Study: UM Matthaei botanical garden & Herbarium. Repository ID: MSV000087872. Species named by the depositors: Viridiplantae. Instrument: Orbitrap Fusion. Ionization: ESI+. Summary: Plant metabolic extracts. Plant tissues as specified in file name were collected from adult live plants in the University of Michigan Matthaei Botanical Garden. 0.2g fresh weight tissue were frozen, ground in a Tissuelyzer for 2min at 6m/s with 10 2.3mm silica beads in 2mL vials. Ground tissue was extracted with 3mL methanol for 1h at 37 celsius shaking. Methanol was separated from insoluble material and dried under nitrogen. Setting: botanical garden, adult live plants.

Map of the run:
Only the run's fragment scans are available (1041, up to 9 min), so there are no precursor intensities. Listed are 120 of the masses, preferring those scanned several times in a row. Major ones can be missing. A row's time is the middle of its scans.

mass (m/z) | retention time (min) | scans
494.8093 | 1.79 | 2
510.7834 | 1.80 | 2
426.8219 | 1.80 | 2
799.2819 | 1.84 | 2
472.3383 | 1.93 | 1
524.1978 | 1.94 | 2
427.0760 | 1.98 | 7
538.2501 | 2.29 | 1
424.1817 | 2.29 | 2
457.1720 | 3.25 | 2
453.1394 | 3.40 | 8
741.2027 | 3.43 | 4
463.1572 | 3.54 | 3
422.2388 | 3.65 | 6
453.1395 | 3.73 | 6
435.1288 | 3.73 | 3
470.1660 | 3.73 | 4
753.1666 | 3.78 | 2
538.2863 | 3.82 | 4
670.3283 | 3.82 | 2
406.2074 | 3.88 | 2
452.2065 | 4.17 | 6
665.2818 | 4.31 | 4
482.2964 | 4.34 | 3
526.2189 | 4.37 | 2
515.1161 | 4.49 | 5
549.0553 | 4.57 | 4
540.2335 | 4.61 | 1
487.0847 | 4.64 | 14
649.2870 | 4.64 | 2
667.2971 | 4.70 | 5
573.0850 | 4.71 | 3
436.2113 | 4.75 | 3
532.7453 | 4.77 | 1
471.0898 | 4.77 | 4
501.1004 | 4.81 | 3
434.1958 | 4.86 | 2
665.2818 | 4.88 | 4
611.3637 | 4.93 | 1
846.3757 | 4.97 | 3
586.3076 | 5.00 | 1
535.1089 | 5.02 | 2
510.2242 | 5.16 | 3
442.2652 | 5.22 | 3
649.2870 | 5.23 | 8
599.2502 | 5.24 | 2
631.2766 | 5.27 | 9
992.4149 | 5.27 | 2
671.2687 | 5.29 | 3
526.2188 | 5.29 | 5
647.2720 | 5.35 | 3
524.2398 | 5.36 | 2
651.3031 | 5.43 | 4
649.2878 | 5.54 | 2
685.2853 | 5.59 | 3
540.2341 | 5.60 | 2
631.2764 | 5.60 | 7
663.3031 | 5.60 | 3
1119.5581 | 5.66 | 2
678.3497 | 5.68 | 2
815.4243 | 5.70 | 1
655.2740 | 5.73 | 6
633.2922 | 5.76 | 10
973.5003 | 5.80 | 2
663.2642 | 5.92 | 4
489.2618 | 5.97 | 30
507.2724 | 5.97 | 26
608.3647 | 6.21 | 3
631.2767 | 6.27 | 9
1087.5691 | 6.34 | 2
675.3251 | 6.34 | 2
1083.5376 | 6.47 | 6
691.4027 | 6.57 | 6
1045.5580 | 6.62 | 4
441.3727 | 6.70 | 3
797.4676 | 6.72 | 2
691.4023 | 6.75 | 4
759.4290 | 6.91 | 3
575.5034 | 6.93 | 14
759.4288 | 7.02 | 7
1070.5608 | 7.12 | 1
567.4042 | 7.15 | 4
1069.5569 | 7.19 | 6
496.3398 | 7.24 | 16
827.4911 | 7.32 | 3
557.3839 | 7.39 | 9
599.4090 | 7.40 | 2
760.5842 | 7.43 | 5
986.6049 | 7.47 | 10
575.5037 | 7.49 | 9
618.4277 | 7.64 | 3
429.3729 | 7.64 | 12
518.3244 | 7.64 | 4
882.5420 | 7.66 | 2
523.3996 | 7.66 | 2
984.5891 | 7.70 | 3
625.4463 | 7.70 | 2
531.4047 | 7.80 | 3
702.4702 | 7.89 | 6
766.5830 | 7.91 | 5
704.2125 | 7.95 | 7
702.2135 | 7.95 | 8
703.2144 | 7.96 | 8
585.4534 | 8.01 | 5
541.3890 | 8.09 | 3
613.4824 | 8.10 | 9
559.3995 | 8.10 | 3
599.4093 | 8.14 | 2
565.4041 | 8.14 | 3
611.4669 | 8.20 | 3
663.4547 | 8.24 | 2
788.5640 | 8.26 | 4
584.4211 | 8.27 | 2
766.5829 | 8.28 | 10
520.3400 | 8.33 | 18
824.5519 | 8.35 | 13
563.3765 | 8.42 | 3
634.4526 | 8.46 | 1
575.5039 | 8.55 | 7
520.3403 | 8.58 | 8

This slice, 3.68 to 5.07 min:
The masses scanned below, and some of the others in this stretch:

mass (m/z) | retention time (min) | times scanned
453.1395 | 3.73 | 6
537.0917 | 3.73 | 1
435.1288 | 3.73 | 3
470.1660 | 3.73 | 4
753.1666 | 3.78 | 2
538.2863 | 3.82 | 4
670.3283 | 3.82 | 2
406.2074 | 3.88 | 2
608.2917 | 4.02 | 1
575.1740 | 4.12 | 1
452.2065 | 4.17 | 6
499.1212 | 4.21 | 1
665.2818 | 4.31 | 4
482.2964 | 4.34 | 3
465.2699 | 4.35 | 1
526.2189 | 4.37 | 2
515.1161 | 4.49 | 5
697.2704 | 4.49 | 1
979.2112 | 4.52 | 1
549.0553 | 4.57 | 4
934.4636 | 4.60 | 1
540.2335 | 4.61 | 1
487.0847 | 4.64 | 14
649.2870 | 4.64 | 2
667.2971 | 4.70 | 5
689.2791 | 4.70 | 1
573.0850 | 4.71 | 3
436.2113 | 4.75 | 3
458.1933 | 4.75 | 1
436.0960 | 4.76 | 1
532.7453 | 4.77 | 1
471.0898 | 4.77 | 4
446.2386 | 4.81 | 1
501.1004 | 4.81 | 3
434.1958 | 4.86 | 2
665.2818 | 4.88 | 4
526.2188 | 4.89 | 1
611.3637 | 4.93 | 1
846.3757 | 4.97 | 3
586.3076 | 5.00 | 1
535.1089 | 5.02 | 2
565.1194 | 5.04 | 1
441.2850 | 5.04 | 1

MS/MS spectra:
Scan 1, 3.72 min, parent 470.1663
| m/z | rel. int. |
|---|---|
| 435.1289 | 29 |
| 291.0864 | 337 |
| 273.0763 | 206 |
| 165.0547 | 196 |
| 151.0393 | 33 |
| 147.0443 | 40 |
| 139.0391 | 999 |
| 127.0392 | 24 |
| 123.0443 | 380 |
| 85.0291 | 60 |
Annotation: Assigned ions: 291.0864 C15H15O6+, 273.0763 C15H13O5+, 139.0391 C7H7O3+, 123.0443 C7H7O2+. [M+NH4]+ of C21H24O11; a weak lead is Catechin 7-O-glucopyranoside, OCC1OC(Oc2cc(O)c3c(c2)OC(c2ccc(O)c(O)c2)C(O)C3)C(O)C(O)C1O or something close to it. Estimated probability 0.53.
Candidates for C21H24O11 [M+NH4]+, with the chance of each: Catechin 7-O-glucopyranoside, OCC1OC(Oc2cc(O)c3c(c2)OC(c2ccc(O)c(O)c2)C(O)C3)C(O)C(O)C1O 38% | Catechin 3-O-glucose, OCC1OC(OC2Cc3c(O)cc(O)cc3OC2c2ccc(O)c(O)c2)C(O)C(O)C1O 11% | Catechin-5-O-glucoside, OCC1OC(Oc2cc(O)cc3c2CC(O)C(c2ccc(O)c(O)c2)O3)C(O)C(O)C1O 10% | Catechin 3'-glucoside, OCC1OC(Oc2cc(C3Oc4cc(O)cc(O)c4CC3O)ccc2O)C(O)C(O)C1O 4% | Catechin 4'-O-glucopyranoside, OCC1OC(Oc2ccc(C3Oc4cc(O)cc(O)c4CC3O)cc2O)C(O)C(O)C1O 4% | other 33%

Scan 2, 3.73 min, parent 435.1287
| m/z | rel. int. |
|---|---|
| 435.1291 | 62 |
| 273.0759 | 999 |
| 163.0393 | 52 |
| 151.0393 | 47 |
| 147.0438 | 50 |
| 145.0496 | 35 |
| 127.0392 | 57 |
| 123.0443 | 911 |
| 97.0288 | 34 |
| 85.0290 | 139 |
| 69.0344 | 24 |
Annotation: Comes out with scan 1, and the two masses fit one molecule, C21H24O11, as [M+NH4]+ there and [M+H-H2O]+ here. The ion is then C21H23O10+.

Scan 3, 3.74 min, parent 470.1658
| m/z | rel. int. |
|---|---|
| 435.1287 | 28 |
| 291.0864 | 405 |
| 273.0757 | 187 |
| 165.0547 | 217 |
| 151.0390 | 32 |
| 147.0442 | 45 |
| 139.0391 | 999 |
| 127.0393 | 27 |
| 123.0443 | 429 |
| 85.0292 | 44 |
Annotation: Fragment formulas: 139.0391 C7H7O3+, 123.0443 C7H7O2+. [M+NH4]+ of C21H24O11; a weak lead is Catechin 7-O-glucopyranoside, OCC1OC(Oc2cc(O)c3c(c2)OC(c2ccc(O)c(O)c2)C(O)C3)C(O)C(O)C1O or something close to it. Estimated probability 0.53.
Candidates for C21H24O11 [M+NH4]+, with the chance of each: Catechin 7-O-glucopyranoside, OCC1OC(Oc2cc(O)c3c(c2)OC(c2ccc(O)c(O)c2)C(O)C3)C(O)C(O)C1O 38% | Catechin 3-O-glucose, OCC1OC(OC2Cc3c(O)cc(O)cc3OC2c2ccc(O)c(O)c2)C(O)C(O)C1O 11% | Catechin-5-O-glucoside, OCC1OC(Oc2cc(O)cc3c2CC(O)C(c2ccc(O)c(O)c2)O3)C(O)C(O)C1O 10% | Catechin 3'-glucoside, OCC1OC(Oc2cc(C3Oc4cc(O)cc(O)c4CC3O)ccc2O)C(O)C(O)C1O 4% | Catechin 4'-O-glucopyranoside, OCC1OC(Oc2ccc(C3Oc4cc(O)cc(O)c4CC3O)cc2O)C(O)C(O)C1O 4% | other 33%

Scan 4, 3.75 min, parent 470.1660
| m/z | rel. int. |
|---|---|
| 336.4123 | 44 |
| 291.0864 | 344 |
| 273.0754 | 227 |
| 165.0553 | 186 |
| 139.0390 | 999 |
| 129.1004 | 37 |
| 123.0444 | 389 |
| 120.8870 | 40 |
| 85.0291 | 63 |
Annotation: [M+NH4]+ of C21H24O11; a weak lead is Catechin 7-O-glucopyranoside, OCC1OC(Oc2cc(O)c3c(c2)OC(c2ccc(O)c(O)c2)C(O)C3)C(O)C(O)C1O or something close to it. Estimated probability 0.53. Likely class: Flavonoids.
Candidates for C21H24O11 [M+NH4]+, with the chance of each: Catechin 7-O-glucopyranoside, OCC1OC(Oc2cc(O)c3c(c2)OC(c2ccc(O)c(O)c2)C(O)C3)C(O)C(O)C1O 38% | Catechin 3-O-glucose, OCC1OC(OC2Cc3c(O)cc(O)cc3OC2c2ccc(O)c(O)c2)C(O)C(O)C1O 11% | Catechin-5-O-glucoside, OCC1OC(Oc2cc(O)cc3c2CC(O)C(c2ccc(O)c(O)c2)O3)C(O)C(O)C1O 10% | Catechin 3'-glucoside, OCC1OC(Oc2cc(C3Oc4cc(O)cc(O)c4CC3O)ccc2O)C(O)C(O)C1O 4% | Catechin 4'-O-glucopyranoside, OCC1OC(Oc2ccc(C3Oc4cc(O)cc(O)c4CC3O)cc2O)C(O)C(O)C1O 4% | other 33%

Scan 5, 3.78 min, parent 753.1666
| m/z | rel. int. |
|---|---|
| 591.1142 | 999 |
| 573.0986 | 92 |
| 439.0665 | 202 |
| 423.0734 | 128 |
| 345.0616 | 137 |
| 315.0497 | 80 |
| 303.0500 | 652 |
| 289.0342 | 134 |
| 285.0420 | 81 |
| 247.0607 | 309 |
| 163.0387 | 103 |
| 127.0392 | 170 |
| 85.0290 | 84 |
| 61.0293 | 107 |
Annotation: Assigned product ions: 591.1142 C30H23O13+, 439.0665 C22H15O10+, 303.0500 C15H11O7+, 247.0607 C13H11O5+. Ion formula C36H33O18+; adduct and structure open. Estimated probability 0.98.

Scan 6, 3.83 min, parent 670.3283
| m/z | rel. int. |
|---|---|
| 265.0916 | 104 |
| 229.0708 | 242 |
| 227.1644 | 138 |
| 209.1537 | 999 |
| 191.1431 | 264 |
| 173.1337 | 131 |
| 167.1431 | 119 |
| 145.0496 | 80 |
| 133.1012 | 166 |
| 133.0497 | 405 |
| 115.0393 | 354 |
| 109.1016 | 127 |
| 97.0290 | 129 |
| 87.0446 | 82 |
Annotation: Assigned ions: 209.1537 C13H21O2+, 133.0497 C5H9O4+. Ion C29H52NO16+, likely [M+NH4]+ of C29H48O16; structure open. Estimated probability 0.99.

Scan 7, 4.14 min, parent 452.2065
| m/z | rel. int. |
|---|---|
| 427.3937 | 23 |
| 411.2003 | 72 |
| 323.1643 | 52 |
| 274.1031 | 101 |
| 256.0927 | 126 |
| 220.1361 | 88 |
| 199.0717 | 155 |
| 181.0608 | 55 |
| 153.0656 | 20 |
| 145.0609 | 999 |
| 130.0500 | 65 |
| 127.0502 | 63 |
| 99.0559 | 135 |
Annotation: Fragment formulas: 256.0927 C10H14N3O5+, 199.0717 C8H11N2O4+, 145.0609 C5H9N2O3+, 99.0559 C4H7N2O+. Ion C18H34N3O8S+, likely [M+H]+ of C18H33N3O8S; structure open. Estimated probability 0.83. Likely class: Carboxylic acids and derivatives.
Candidates for C18H33N3O8S [M+H]+, with the chance of each: CCCCCCCCS(=O)(=O)CC(NC(=O)CCC(N)C(=O)O)C(=O)NCC(=O)O (in silico) 16% | other 84%

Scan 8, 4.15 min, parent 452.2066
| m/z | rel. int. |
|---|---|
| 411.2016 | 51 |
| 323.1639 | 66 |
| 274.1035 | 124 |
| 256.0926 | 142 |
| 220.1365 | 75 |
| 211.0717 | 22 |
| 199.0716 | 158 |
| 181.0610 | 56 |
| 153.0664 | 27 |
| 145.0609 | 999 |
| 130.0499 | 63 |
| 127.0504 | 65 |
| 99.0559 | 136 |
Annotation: Ion C18H34N3O8S+, likely [M+H]+ of C18H33N3O8S; structure open. Estimated probability 0.83. Likely class: Carboxylic acids and derivatives.
Candidates for C18H33N3O8S [M+H]+, with the chance of each: CCCCCCCCS(=O)(=O)CC(NC(=O)CCC(N)C(=O)O)C(=O)NCC(=O)O (in silico) 16% | other 84%

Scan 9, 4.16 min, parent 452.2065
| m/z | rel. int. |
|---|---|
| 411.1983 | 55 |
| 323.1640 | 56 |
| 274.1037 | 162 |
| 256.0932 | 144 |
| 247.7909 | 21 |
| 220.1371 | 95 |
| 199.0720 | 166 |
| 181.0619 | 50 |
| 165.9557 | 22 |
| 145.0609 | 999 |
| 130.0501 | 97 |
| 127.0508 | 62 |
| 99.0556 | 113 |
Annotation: Assigned product ions: 274.1037 C10H16N3O6+, 256.0932 C10H14N3O5+, 199.0720 C8H11N2O4+, 145.0609 C5H9N2O3+, 130.0501 C5H8NO3+, 99.0556 C4H7N2O+. Ion C18H34N3O8S+, likely [M+H]+ of C18H33N3O8S; structure open. Estimated probability 0.83. Likely class: Carboxylic acids and derivatives.
Candidates for C18H33N3O8S [M+H]+, with the chance of each: CCCCCCCCS(=O)(=O)CC(NC(=O)CCC(N)C(=O)O)C(=O)NCC(=O)O (in silico) 16% | other 84%

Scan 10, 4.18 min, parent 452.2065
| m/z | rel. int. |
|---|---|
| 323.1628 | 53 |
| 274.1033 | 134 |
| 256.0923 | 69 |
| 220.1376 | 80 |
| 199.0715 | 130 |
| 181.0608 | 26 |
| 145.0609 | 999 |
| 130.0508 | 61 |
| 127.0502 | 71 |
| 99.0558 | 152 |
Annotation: Peaks explained: 274.1033 C10H16N3O6+, 220.1376 C10H22NO2S+, 199.0715 C8H11N2O4+, 145.0609 C5H9N2O3+, 127.0502 C5H7N2O2+, 99.0558 C4H7N2O+. Ion C18H34N3O8S+, likely [M+H]+ of C18H33N3O8S; structure open. Estimated probability 0.83. Likely class: Carboxylic acids and derivatives.
Candidates for C18H33N3O8S [M+H]+, with the chance of each: CCCCCCCCS(=O)(=O)CC(NC(=O)CCC(N)C(=O)O)C(=O)NCC(=O)O (in silico) 16% | other 84%

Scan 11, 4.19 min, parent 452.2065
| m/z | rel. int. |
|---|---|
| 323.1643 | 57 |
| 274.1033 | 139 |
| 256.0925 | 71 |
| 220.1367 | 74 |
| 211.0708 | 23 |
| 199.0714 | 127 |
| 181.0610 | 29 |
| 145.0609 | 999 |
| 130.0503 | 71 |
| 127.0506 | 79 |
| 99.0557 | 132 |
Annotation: Peaks explained: 274.1033 C10H16N3O6+, 145.0609 C5H9N2O3+, 99.0557 C4H7N2O+. Ion C18H34N3O8S+, likely [M+H]+ of C18H33N3O8S; structure open. Estimated probability 0.83. Likely class: Carboxylic acids and derivatives.
Candidates for C18H33N3O8S [M+H]+, with the chance of each: CCCCCCCCS(=O)(=O)CC(NC(=O)CCC(N)C(=O)O)C(=O)NCC(=O)O (in silico) 16% | other 84%

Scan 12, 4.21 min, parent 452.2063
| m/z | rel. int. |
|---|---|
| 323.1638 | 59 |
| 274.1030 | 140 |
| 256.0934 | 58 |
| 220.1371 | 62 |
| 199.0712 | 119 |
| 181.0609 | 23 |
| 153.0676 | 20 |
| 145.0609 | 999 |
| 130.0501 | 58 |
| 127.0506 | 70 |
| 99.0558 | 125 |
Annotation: Peaks explained: 145.0609 C5H9N2O3+, 99.0558 C4H7N2O+. Ion C18H34N3O8S+, likely [M+H]+ of C18H33N3O8S; structure open. Estimated probability 0.83.
Candidates for C18H33N3O8S [M+H]+, with the chance of each: CCCCCCCCS(=O)(=O)CC(NC(=O)CCC(N)C(=O)O)C(=O)NCC(=O)O (in silico) 16% | other 84%

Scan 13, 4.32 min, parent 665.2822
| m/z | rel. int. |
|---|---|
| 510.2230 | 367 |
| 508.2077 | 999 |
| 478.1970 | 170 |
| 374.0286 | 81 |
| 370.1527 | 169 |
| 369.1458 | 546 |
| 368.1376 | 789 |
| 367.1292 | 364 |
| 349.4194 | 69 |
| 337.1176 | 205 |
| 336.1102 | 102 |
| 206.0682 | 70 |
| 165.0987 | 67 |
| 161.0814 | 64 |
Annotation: Formula candidates: C34H41N4O10+ 0.08. Low-mass fragments fit 161.0814 C7H13O4+.

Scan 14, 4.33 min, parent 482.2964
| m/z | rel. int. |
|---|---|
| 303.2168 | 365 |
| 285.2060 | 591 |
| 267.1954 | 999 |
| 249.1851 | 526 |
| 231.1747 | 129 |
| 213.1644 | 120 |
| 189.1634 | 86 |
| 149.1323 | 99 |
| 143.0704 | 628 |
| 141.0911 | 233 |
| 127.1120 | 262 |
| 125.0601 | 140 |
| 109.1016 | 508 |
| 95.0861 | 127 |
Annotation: Peaks explained: 285.2060 C16H29O4+, 143.0704 C7H11O3+. Ion C22H44NO10+, likely [M+NH4]+ of C22H40O10; structure open. Estimated probability 0.95.

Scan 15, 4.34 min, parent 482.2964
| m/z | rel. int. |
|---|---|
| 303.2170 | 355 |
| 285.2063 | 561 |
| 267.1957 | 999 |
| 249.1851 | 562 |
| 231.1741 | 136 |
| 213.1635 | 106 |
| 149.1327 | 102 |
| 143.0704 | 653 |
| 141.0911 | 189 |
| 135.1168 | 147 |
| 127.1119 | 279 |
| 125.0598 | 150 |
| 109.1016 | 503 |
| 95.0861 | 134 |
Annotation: Assigned ions: 303.2170 C16H31O5+, 285.2063 C16H29O4+, 249.1851 C16H25O2+, 143.0704 C7H11O3+, 127.1119 C8H15O+, 109.1016 C8H13+. Ion C22H44NO10+, likely [M+NH4]+ of C22H40O10; structure open. Estimated probability 0.95.

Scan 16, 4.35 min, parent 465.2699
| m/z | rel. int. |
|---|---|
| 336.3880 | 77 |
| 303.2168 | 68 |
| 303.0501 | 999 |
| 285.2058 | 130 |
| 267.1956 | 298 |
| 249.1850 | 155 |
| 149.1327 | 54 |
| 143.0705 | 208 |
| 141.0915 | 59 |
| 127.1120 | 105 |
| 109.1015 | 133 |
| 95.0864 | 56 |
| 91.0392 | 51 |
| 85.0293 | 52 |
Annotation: Appears at about the same time as scan 14, and the two masses fit one molecule, C22H40O10, as [M+NH4]+ there and [M+H]+ here. The ion is then C22H41O10+.

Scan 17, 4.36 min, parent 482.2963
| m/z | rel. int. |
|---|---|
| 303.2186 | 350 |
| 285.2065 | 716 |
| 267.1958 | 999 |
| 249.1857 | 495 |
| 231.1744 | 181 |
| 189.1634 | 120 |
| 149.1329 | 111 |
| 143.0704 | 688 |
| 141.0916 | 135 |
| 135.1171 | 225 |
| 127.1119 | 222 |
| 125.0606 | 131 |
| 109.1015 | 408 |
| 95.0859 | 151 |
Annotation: Fragment formulas: 285.2065 C16H29O4+, 143.0704 C7H11O3+. Ion C22H44NO10+, likely [M+NH4]+ of C22H40O10; structure open. Estimated probability 0.95.

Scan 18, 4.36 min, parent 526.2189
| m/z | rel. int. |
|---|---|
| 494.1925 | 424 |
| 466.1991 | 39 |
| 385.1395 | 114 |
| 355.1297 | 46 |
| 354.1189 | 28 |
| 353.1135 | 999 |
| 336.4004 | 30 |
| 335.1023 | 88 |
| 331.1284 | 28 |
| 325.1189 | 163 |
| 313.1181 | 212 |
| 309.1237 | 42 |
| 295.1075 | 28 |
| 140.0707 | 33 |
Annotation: Assigned ions: 494.1925 C26H28N3O7+, 353.1135 C19H17N2O5+, 313.1181 C17H17N2O4+. Best ion formula, uncertain: C27H32N3O8+. Estimated probability 0.51.

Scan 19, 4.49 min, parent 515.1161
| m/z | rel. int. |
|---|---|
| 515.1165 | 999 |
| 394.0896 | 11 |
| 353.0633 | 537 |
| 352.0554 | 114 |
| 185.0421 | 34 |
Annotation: Assigned ions: 353.0633 C17H14NaO7+, 185.0421 C6H10NaO5+. [M+Na]+ of C23H24O12; a weak lead is Flavoyadorinin A, COc1cc(O)c2c(=O)c(OC3OC(CO)C(O)C(O)C3O)c(-c3ccc(O)c(OC)c3)oc2c1 or something close to it. Estimated probability 0.51.

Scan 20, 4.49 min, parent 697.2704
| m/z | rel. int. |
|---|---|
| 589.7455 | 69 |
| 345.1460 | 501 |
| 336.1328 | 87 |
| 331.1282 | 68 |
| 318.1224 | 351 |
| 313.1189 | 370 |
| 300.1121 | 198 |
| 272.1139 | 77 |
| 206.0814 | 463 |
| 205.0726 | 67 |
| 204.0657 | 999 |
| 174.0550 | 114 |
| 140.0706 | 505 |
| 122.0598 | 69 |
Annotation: Best ion formula, uncertain: C31H46NaO16+. Another ion of the same compound would help confirm this. Some main peaks are unassigned, so the spectrum may be mixed.

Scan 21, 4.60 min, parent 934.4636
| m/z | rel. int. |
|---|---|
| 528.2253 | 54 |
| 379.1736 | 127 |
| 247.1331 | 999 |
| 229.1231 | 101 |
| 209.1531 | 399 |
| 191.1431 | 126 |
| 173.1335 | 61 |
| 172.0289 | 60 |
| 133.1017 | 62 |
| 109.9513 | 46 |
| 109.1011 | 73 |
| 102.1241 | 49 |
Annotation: Low-mass fragments fit 173.1335 C13H17+, 133.1017 C10H13+, 109.1011 C8H13+.

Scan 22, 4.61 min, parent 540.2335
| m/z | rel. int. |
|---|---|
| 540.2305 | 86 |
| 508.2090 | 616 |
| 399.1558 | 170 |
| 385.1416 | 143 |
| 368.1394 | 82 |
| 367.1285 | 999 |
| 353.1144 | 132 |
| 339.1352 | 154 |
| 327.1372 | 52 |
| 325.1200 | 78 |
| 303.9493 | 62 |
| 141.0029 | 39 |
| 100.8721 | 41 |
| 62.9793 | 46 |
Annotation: Fragments: 508.2090 C27H30N3O7+, 399.1558 C21H23N2O6+, 385.1416 C20H21N2O6+, 367.1285 C20H19N2O5+, 353.1144 C19H17N2O5+, 339.1352 C19H19N2O4+. Ion formula C28H34N3O8+; adduct and structure open. Estimated probability 0.95.

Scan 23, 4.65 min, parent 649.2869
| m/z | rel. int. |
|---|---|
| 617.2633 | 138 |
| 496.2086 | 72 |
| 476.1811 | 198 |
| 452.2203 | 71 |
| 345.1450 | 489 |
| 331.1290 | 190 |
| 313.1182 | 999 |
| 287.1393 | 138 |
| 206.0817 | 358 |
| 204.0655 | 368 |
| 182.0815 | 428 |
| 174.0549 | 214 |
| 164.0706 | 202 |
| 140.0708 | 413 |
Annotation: Ion formula C34H41N4O9+; adduct and structure open. Another ion of the same compound would help confirm this. Estimated probability 0.93.

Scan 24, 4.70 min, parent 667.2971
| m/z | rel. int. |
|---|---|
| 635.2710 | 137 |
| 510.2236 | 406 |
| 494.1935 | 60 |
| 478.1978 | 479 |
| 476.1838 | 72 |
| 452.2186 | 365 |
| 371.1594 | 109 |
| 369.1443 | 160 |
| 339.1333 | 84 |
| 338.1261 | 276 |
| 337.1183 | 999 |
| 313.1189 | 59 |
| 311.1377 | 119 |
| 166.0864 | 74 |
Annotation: Assigned product ions: 510.2236 C27H32N3O7+, 478.1978 C26H28N3O6+, 452.2186 C25H30N3O5+, 337.1183 C19H17N2O4+. Ion C34H43N4O10+, likely [M+H]+ of C34H42N4O10; structure open. Estimated probability 0.93. Likely class: Tetrapyrroles and derivatives.
Candidates for C34H42N4O10 [M+H]+, with the chance of each: COC(=O)C1C(=O)c2c([nH]c(CC3NC(=O)C(C)=C3CCO)c2C)C1c1[nH]c(CC2NC(=O)C(C(O)CO)=C2C)c(C)c1CCC(=O)O (in silico) 16% | other 84%

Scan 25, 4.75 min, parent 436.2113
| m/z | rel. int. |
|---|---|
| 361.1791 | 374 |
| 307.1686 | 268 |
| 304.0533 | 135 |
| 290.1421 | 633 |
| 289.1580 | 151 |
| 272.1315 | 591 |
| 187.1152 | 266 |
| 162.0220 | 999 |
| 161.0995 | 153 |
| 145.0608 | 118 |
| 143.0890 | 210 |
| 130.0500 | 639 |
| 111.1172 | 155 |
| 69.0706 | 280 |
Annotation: Assigned ions: 361.1791 C16H29N2O5S+, 290.1421 C13H24NO4S+, 272.1315 C13H22NO3S+, 162.0220 C5H8NO3S+, 130.0500 C5H8NO3+, 69.0706 C5H9+. Ion C18H34N3O7S+, likely [M+H]+ of C18H33N3O7S; structure open. Estimated probability 0.98.

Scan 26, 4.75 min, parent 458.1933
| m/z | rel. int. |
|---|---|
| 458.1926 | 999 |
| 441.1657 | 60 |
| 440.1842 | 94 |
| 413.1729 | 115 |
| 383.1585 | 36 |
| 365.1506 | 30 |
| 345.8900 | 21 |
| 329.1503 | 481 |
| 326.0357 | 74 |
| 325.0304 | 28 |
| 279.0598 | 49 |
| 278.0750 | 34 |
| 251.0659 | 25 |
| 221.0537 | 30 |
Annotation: Appears at about the same time as scan 25, and together they fit one molecule, C18H33N3O7S, as [M+H]+ there and [M+Na]+ here. The ion is then C18H33N3NaO7S+.
Candidates for C18H33N3O7S [M+Na]+, with the chance of each: Glutamyl-S-(C8H17O)-cysteinylglycine, CCCCCCCC(O)SCC(NC(=O)CCC(N)C(=O)O)C(=O)NCC(=O)O 14% | CCCCCCC(O)CSCC(NC(=O)CCC(N)C(=O)O)C(=O)NCC(=O)O (in silico) 6% | NC(CCC(=O)NC(CSCCCCCCCCO)C(=O)NCC(=O)O)C(=O)O (in silico) 3% | other 77%

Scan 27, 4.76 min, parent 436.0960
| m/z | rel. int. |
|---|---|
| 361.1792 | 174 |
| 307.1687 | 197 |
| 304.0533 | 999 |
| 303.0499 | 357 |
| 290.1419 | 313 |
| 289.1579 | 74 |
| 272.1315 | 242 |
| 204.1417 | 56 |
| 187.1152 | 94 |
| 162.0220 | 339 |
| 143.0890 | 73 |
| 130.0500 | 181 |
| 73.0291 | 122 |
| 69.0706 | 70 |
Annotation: Mass differences fit C5H8O4 to 304.0533. Low-mass fragments fit 130.0500 C5H8NO3+, 73.0291 C3H5O2+, 69.0706 C5H9+.

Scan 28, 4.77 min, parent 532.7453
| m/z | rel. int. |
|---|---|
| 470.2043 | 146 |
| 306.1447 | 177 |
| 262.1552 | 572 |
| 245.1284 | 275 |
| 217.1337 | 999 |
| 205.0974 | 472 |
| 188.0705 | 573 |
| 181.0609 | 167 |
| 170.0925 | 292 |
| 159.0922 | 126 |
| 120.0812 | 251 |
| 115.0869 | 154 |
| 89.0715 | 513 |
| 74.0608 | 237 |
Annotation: Low-mass fragments fit 170.0925 C7H12N3O2+, 120.0812 C8H10N+, 115.0869 C5H11N2O+, 89.0715 C3H9N2O+, 74.0608 C3H8NO+. Commonly read as 120.0812 (phenylalanine immonium), though other structures fit.

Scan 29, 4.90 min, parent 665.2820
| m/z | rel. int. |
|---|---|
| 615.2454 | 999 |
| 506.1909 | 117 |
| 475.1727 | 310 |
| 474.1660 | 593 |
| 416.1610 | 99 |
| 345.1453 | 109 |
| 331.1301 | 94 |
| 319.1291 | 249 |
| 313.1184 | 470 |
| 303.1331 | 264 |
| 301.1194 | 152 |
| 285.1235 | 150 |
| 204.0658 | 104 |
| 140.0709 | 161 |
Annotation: Assigned ions: 615.2454 C33H35N4O8+, 475.1727 C23H27N2O9+, 474.1660 C26H24N3O6+, 313.1184 C17H17N2O4+. Best ion formula, uncertain: C34H41N4O10+. Estimated probability 0.56.

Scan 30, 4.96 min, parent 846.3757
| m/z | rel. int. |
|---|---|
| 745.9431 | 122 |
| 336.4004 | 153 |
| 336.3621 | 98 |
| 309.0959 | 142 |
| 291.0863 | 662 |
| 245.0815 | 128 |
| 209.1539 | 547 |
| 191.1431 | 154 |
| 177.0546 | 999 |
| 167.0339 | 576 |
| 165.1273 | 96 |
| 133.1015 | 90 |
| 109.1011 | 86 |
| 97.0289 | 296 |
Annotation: Low-mass fragments fit 133.1015 C10H13+, 109.1011 C8H13+, 97.0289 C5H5O2+.

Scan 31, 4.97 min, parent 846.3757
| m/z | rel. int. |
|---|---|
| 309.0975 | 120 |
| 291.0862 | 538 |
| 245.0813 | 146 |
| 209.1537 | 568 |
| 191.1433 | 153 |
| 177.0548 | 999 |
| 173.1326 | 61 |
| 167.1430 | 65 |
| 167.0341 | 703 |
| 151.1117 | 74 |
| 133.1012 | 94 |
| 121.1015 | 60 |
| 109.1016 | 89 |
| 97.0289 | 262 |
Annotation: Low-mass fragments fit 173.1326 C13H17+, 133.1012 C10H13+, 121.1015 C9H13+, 109.1016 C8H13+, 97.0289 C5H5O2+.

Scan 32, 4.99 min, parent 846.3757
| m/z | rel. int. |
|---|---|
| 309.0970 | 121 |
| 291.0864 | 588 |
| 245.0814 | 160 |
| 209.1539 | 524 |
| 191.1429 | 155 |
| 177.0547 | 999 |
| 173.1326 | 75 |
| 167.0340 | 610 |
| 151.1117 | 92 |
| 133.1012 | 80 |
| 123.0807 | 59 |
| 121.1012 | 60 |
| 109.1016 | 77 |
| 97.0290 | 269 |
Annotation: Low-mass fragments fit 173.1326 C13H17+, 151.1117 C10H15O+, 133.1012 C10H13+, 109.1016 C8H13+, 97.0290 C5H5O2+.

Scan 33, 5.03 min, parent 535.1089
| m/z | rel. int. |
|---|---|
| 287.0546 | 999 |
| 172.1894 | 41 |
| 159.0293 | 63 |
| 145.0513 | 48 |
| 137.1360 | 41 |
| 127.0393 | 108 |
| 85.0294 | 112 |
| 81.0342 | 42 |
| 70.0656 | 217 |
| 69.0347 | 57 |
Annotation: Low-mass fragments fit 159.0293 C6H7O5+, 127.0393 C6H7O3+, 70.0656 C4H8N+. Commonly read as 70.0656 (proline immonium), though other structures fit.

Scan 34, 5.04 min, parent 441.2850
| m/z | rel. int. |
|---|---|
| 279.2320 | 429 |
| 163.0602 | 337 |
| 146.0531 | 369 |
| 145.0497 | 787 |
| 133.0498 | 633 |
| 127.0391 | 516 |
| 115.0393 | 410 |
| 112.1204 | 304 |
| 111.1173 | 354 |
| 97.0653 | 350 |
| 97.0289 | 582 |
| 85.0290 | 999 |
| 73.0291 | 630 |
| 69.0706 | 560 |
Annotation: Fragments: 145.0497 C6H9O4+, 133.0498 C5H9O4+, 85.0290 C4H5O2+. Best ion formula, uncertain: C24H41O7+. Estimated probability 0.56.

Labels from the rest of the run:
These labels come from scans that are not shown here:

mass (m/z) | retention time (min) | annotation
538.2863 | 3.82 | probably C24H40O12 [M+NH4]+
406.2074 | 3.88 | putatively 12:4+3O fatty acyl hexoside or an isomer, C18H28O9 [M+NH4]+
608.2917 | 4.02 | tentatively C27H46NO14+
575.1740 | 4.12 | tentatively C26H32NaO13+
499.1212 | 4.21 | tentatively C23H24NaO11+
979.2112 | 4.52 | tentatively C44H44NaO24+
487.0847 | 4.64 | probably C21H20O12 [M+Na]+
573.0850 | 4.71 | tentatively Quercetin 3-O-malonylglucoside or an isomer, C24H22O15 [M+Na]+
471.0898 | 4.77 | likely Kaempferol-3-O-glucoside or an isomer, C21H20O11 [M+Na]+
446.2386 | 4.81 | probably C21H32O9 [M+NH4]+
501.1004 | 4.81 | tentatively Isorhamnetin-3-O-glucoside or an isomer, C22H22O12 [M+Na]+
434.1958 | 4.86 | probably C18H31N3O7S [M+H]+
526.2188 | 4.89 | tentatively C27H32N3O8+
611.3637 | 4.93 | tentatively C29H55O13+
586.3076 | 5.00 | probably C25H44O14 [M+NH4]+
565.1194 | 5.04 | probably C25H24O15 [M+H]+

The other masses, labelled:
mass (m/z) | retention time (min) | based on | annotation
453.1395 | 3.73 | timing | probably [M+H]+ of the molecule that gives 470.1660 (tentatively Catechin 7-O-glucopyranoside or an isomer)
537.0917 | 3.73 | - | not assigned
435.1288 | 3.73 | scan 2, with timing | probably [M+H-H2O]+ of the molecule that gives 470.1660 (tentatively Catechin 7-O-glucopyranoside or an isomer)
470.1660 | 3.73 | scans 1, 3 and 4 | tentatively Catechin 7-O-glucopyranoside or an isomer, C21H24O11 [M+NH4]+
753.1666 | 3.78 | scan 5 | C36H33O18+
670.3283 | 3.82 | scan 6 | probably C29H48O16 [M+NH4]+
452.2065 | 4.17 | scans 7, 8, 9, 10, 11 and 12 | probably C18H33N3O8S [M+H]+
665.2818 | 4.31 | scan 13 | not assigned
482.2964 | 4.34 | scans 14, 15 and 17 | probably C22H40O10 [M+NH4]+
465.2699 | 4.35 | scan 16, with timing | probably [M+H]+ of the molecule that gives 482.2964 (C22H40O10)
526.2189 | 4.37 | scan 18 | tentatively C27H32N3O8+
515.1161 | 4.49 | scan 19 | tentatively Flavoyadorinin A or an isomer, C23H24O12 [M+Na]+
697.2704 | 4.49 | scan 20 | tentatively C31H46NaO16+ (the spectrum may be mixed)
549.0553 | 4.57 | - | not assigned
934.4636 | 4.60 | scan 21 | not assigned
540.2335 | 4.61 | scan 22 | C28H34N3O8+
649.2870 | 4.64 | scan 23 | probably C34H41N4O9+
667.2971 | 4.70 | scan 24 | probably C34H42N4O10 [M+H]+
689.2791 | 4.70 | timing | probably [M+Na]+ of the molecule that gives 667.2971 (C34H42N4O10)
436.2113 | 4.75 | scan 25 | probably C18H33N3O7S [M+H]+
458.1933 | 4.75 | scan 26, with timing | probably [M+Na]+ of the molecule that gives 436.2113 (C18H33N3O7S)
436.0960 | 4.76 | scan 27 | not assigned
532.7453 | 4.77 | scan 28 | not assigned
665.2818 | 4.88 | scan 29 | tentatively C34H41N4O10+
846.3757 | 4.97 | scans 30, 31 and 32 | not assigned
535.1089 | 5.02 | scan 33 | not assigned
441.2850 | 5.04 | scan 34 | tentatively C24H41O7+

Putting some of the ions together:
- At 3.73 min, 3 masses probably come from one molecule, tentatively Catechin 7-O-glucopyranoside or an isomer (C21H24O11): 470.1660 [M+NH4]+, 453.1395 [M+H]+ and 435.1288 [M+H-H2O]+.
- At 4.34 min, 2 masses probably come from one molecule, C22H40O10: 482.2964 [M+NH4]+ and 465.2699 [M+H]+.
- At 4.70 min, 2 masses probably come from one molecule, C34H42N4O10: 667.2971 [M+H]+ and 689.2791 [M+Na]+.
- At 4.75 min, 2 masses probably come from one molecule, C18H33N3O7S: 436.2113 [M+H]+ and 458.1933 [M+Na]+.